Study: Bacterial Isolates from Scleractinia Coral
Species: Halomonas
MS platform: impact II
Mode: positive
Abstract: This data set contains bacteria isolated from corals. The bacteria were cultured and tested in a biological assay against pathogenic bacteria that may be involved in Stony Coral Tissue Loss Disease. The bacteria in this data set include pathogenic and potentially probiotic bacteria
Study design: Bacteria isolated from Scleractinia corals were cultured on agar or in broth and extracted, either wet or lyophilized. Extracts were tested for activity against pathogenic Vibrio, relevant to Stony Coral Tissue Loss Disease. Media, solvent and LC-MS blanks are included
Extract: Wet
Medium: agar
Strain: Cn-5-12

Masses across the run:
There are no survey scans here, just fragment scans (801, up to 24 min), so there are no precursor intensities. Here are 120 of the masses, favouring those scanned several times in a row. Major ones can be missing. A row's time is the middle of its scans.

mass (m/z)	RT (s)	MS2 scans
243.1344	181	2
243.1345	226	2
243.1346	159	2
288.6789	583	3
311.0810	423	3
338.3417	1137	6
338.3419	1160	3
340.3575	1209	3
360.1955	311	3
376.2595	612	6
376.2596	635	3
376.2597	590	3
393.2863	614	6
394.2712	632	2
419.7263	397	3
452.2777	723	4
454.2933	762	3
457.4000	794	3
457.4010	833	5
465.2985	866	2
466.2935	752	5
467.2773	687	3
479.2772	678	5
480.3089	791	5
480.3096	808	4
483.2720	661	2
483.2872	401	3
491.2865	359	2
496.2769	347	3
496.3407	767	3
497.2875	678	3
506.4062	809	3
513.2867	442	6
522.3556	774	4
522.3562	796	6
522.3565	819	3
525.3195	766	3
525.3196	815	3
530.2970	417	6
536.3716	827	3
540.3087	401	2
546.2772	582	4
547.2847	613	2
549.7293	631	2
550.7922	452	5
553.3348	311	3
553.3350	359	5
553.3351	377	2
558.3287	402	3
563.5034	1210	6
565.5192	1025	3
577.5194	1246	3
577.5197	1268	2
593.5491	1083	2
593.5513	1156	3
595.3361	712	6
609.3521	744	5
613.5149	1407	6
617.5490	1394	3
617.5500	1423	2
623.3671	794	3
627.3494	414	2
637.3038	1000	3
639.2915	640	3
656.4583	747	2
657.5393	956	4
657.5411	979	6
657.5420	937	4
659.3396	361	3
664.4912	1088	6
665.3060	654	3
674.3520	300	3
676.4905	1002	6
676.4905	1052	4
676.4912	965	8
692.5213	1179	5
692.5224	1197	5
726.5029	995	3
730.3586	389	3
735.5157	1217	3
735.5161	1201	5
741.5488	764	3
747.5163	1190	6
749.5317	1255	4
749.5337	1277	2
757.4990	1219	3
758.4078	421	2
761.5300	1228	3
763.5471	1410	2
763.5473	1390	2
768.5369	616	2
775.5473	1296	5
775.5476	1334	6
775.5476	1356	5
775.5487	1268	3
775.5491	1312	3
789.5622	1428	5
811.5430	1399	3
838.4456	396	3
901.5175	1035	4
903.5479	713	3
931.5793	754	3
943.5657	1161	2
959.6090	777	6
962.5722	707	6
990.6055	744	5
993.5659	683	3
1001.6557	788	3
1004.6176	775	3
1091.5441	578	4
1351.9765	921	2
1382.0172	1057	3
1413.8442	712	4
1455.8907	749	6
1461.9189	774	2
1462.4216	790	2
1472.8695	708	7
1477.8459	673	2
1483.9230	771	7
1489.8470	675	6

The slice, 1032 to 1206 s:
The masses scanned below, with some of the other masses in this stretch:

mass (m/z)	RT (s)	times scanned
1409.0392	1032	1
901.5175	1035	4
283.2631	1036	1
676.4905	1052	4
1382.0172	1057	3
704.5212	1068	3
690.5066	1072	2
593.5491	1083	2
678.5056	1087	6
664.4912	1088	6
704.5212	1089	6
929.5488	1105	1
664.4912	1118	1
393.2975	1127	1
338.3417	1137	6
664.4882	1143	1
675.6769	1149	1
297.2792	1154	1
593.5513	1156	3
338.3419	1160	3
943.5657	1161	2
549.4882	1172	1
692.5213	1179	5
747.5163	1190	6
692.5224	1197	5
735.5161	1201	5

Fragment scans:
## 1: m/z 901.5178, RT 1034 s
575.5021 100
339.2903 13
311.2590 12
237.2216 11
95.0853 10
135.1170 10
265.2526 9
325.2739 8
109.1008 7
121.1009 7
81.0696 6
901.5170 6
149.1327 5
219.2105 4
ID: Fragments with one fitting formula: 149.1327 C11H17+, 135.1170 C10H15+, 121.1009 C9H13+, 109.1008 C8H13+, 95.0853 C7H11+, 81.0696 C6H9+.

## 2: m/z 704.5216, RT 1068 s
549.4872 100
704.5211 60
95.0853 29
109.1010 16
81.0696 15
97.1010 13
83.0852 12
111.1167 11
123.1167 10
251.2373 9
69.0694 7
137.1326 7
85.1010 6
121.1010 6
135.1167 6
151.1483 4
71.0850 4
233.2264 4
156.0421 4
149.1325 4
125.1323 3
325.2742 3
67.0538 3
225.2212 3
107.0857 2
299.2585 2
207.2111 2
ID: The ion is C38H75NO8P+. Likely class: Glycerophospholipids.
Peak formulas, by exact mass:
704.5211 precursor
549.4872 C35H65O4+ loss of C3H10NO4P
251.2373 C17H31O+
151.1483 C11H19+
137.1326 C10H17+
135.1167 C10H15+
123.1167 C9H15+
121.1010 C9H13+
111.1167 C8H15+
109.1010 C8H13+
97.1010 C7H13+
95.0853 C7H11+
85.1010 C6H13+
83.0852 C6H11+
81.0696 C6H9+
71.0850 C5H11+
69.0694 C5H9+

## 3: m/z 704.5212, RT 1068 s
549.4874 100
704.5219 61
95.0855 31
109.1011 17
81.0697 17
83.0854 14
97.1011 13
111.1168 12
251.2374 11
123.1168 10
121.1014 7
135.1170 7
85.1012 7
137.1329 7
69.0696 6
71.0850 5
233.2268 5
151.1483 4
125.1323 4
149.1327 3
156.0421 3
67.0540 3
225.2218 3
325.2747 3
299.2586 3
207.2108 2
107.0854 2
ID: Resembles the [M+H]+ spectrum of PE 32:1 (m/z 690.5068); the precursor differs by +CH2. Likely C38H74NO8P, observed as [M+H]+. The scaffold is a hypothesis.
Peak formulas, by exact mass:
704.5219 precursor
549.4874 C35H65O4+ loss of C3H10NO4P
325.2747 C20H37O3+
251.2374 C17H31O+
233.2268 C17H29+
225.2218 C15H29O+
151.1483 C11H19+
149.1327 C11H17+
137.1329 C10H17+
135.1170 C10H15+
125.1323 C9H17+
123.1168 C9H15+
121.1014 C9H13+
111.1168 C8H15+
109.1011 C8H13+
107.0854 C8H11+
97.1011 C7H13+
95.0855 C7H11+

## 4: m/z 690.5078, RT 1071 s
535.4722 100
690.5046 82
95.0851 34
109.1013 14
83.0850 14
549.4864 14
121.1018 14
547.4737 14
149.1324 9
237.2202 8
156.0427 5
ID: The ion is C37H73NO8P+. Likely class: Glycerophospholipids.
Peak formulas, by exact mass:
690.5046 precursor
549.4864 C35H65O4+ loss of C2H8NO4P
547.4737 C35H63O4+
535.4722 C34H63O4+ loss of C3H10NO4P
156.0427 C3H11NO4P+
149.1324 C11H17+
121.1018 C9H13+
109.1013 C8H13+
95.0851 C7H11+
83.0850 C6H11+

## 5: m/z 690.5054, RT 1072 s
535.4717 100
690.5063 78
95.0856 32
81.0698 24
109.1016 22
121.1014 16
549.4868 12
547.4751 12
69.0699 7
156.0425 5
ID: The ion is C37H73NO8P+. Likely class: Glycerophospholipids.
Peak formulas, by exact mass:
690.5063 precursor
549.4868 C35H65O4+ loss of C2H8NO4P
535.4717 C34H63O4+ loss of C3H10NO4P
156.0425 C3H11NO4P+
121.1014 C9H13+
109.1016 C8H13+
95.0856 C7H11+
81.0698 C6H9+
69.0699 C5H9+

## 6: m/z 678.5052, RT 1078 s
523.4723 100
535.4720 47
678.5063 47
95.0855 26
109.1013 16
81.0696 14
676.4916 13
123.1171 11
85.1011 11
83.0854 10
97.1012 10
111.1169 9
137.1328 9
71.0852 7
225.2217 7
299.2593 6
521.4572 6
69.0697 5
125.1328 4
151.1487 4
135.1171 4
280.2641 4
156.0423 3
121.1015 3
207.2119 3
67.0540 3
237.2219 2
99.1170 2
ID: The ion is C36H73NO8P+. Likely class: Glycerophospholipids.
Peak formulas, by exact mass:
678.5063 precursor
535.4720 C34H63O4+
523.4723 C33H63O4+ loss of C3H10NO4P
521.4572 C33H61O4+
299.2593 C18H35O3+
225.2217 C15H29O+
151.1487 C11H19+
137.1328 C10H17+
125.1328 C9H17+
123.1171 C9H15+
111.1169 C8H15+
109.1013 C8H13+
97.1012 C7H13+
95.0855 C7H11+
85.1011 C6H13+
83.0854 C6H11+
81.0696 C6H9+
71.0852 C5H11+
69.0697 C5H9+

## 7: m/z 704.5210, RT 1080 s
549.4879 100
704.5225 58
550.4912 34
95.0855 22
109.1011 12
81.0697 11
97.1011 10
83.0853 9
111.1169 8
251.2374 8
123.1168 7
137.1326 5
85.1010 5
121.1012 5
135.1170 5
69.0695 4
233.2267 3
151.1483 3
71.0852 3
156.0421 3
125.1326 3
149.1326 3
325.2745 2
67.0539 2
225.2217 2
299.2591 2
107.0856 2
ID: The ion is C38H75NO8P+. Likely class: Glycerophospholipids.
Peak formulas, by exact mass:
704.5225 precursor
549.4879 C35H65O4+ loss of C3H10NO4P
251.2374 C17H31O+
137.1326 C10H17+
135.1170 C10H15+
123.1168 C9H15+
121.1012 C9H13+
111.1169 C8H15+
109.1011 C8H13+
97.1011 C7H13+
95.0855 C7H11+
85.1010 C6H13+
83.0853 C6H11+
81.0697 C6H9+
69.0695 C5H9+

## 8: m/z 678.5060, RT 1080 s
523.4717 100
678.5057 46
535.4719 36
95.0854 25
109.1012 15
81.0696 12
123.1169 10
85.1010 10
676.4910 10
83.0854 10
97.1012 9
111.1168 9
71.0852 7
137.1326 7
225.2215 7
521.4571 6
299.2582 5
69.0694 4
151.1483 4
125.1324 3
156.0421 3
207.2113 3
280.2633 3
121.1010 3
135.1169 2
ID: The ion is C36H73NO8P+. Likely class: Glycerophospholipids.
Peak formulas, by exact mass:
678.5057 precursor
535.4719 C34H63O4+
523.4717 C33H63O4+ loss of C3H10NO4P
521.4571 C33H61O4+
299.2582 C18H35O3+
225.2215 C15H29O+
137.1326 C10H17+
123.1169 C9H15+
111.1168 C8H15+
109.1012 C8H13+
97.1012 C7H13+
95.0854 C7H11+
85.1010 C6H13+
83.0854 C6H11+
81.0696 C6H9+
71.0852 C5H11+
69.0694 C5H9+

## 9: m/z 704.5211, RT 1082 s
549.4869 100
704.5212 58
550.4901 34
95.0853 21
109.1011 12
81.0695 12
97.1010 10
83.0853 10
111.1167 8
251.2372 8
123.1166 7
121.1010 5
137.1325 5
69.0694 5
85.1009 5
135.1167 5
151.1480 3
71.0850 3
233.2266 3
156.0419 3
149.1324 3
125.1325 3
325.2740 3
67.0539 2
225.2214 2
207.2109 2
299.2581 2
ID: The ion is C38H75NO8P+. Likely class: Glycerophospholipids.
Peak formulas, by exact mass:
704.5212 precursor
549.4869 C35H65O4+ loss of C3H10NO4P
251.2372 C17H31O+
137.1325 C10H17+
135.1167 C10H15+
123.1166 C9H15+
121.1010 C9H13+
111.1167 C8H15+
109.1011 C8H13+
97.1010 C7H13+
95.0853 C7H11+
85.1009 C6H13+
83.0853 C6H11+
81.0695 C6H9+
69.0694 C5H9+

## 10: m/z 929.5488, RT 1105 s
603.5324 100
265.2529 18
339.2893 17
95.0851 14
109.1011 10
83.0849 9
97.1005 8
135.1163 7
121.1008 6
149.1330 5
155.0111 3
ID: C45H87O15P2+; most likely C45H86O15P2 as [M+H]+. No structure assigned.

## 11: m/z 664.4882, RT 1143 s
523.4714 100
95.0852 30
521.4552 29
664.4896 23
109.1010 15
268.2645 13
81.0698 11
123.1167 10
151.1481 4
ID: Fragments with one fitting formula: 123.1167 C9H15+, 109.1010 C8H13+, 95.0852 C7H11+, 81.0698 C6H9+.

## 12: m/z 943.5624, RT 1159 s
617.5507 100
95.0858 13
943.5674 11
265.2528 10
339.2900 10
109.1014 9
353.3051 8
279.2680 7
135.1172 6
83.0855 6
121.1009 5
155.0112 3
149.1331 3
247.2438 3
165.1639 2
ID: Fragments with one fitting formula: 135.1172 C10H15+, 121.1009 C9H13+, 109.1014 C8H13+, 95.0858 C7H11+, 83.0855 C6H11+.

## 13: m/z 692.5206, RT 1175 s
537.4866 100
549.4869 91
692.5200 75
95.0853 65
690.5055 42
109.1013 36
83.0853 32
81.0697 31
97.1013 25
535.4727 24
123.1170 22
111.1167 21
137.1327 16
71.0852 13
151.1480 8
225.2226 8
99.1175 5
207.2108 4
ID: Fragments with one fitting formula: 151.1480 C11H19+, 137.1327 C10H17+, 123.1170 C9H15+, 111.1167 C8H15+, 109.1013 C8H13+, 97.1013 C7H13+, 95.0853 C7H11+, 83.0853 C6H11+, 81.0697 C6H9+, 71.0852 C5H11+. Candidate ion formulas, none certain: C39H70N3O7+, score 0.17. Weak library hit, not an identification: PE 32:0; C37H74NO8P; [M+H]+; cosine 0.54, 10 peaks.

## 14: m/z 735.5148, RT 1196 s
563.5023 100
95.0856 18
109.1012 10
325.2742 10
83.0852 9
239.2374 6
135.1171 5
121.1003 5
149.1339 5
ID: Tentative composition C39H76O10P+. Likely class: Glycerophospholipids.
Peak formulas, by exact mass:
563.5023 C36H67O4+ loss of C3H9O6P
325.2742 C20H37O3+
239.2374 C16H31O+
135.1171 C10H15+
121.1003 C9H13+
109.1012 C8H13+
95.0856 C7H11+
83.0852 C6H11+

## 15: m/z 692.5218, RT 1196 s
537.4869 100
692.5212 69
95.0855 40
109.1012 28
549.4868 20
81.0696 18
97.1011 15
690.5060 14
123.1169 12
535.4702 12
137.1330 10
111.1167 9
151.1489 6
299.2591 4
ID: Tentative composition C37H75NO8P+. This scan alone may not settle the call.
Peak formulas, by exact mass:
692.5212 precursor
549.4868 C35H65O4+
537.4869 C34H65O4+ loss of C3H10NO4P
299.2591 C18H35O3+
151.1489 C11H19+
137.1330 C10H17+
123.1169 C9H15+
111.1167 C8H15+
109.1012 C8H13+
97.1011 C7H13+
95.0855 C7H11+
81.0696 C6H9+

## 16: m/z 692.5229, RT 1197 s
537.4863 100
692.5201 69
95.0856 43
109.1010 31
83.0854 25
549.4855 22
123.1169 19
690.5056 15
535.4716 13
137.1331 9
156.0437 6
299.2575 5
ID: Tentative composition C37H75NO8P+. Likely class: Glycerophospholipids. This scan alone may not settle the call.
Peak formulas, by exact mass:
692.5201 precursor
537.4863 C34H65O4+ loss of C3H10NO4P
535.4716 C34H63O4+
299.2575 C18H35O3+
156.0437 C10H6NO+
137.1331 C10H17+
123.1169 C9H15+
109.1010 C8H13+
95.0856 C7H11+
83.0854 C6H11+

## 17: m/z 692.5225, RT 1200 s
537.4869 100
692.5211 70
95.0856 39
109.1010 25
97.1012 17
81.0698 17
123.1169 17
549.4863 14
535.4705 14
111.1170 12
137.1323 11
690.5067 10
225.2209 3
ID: Tentative composition C37H75NO8P+. Likely class: Glycerophospholipids. This scan alone may not settle the call.
Peak formulas, by exact mass:
692.5211 precursor
549.4863 C35H65O4+
537.4869 C34H65O4+ loss of C3H10NO4P
137.1323 C10H17+
123.1169 C9H15+
111.1170 C8H15+
109.1010 C8H13+
97.1012 C7H13+
95.0856 C7H11+
81.0698 C6H9+

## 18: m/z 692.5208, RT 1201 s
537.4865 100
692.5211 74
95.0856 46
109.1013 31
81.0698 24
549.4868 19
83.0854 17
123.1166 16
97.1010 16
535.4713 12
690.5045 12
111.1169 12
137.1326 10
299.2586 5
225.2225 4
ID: Fragments with one fitting formula: 137.1326 C10H17+, 123.1166 C9H15+, 111.1169 C8H15+, 109.1013 C8H13+, 97.1010 C7H13+, 95.0856 C7H11+, 83.0854 C6H11+, 81.0698 C6H9+. Candidate ion formulas, none certain: C39H70N3O7+, score 0.28. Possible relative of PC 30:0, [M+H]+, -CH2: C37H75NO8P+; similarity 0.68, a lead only.

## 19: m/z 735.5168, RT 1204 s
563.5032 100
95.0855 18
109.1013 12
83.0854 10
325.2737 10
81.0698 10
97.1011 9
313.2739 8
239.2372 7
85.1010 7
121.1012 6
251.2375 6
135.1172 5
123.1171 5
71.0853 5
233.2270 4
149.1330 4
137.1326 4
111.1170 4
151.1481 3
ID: Tentative composition C39H76O10P+. Likely class: Glycerophospholipids.
Peak formulas, by exact mass:
563.5032 C36H67O4+ loss of C3H9O6P
325.2737 C20H37O3+
313.2739 C19H37O3+
251.2375 C17H31O+
239.2372 C16H31O+
233.2270 C17H29+
135.1172 C10H15+
123.1171 C9H15+
121.1012 C9H13+
109.1013 C8H13+
97.1011 C7H13+
95.0855 C7H11+
85.1010 C6H13+
83.0854 C6H11+
81.0698 C6H9+
71.0853 C5H11+

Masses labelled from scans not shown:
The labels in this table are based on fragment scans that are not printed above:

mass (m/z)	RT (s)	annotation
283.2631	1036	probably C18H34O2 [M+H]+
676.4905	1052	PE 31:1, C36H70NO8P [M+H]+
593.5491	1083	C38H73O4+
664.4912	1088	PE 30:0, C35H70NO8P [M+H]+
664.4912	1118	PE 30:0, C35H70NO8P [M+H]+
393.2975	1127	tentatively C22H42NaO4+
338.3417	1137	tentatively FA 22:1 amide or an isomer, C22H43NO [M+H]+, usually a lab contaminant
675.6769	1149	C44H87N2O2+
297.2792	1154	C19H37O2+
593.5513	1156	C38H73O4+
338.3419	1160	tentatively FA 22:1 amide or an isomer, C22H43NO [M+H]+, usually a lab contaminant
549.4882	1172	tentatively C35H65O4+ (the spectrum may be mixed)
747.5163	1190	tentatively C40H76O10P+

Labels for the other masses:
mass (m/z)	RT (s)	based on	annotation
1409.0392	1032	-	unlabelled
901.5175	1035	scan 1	unlabelled
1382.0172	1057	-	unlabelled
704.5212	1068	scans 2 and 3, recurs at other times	probably C38H74NO8P [M+H]+ (perhaps background, or a peak's tail)
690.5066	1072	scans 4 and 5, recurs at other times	C37H73NO8P+ (perhaps background, or a peak's tail)
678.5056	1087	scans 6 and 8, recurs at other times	C36H73NO8P+ (perhaps background, or a peak's tail)
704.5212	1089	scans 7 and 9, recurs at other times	C38H75NO8P+ (perhaps background, or a peak's tail)
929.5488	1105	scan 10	probably C45H86O15P2 [M+H]+
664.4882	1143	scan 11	unlabelled
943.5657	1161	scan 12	unlabelled
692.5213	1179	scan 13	unlabelled
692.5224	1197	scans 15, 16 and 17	tentatively C37H75NO8P+
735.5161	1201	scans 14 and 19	tentatively C39H76O10P+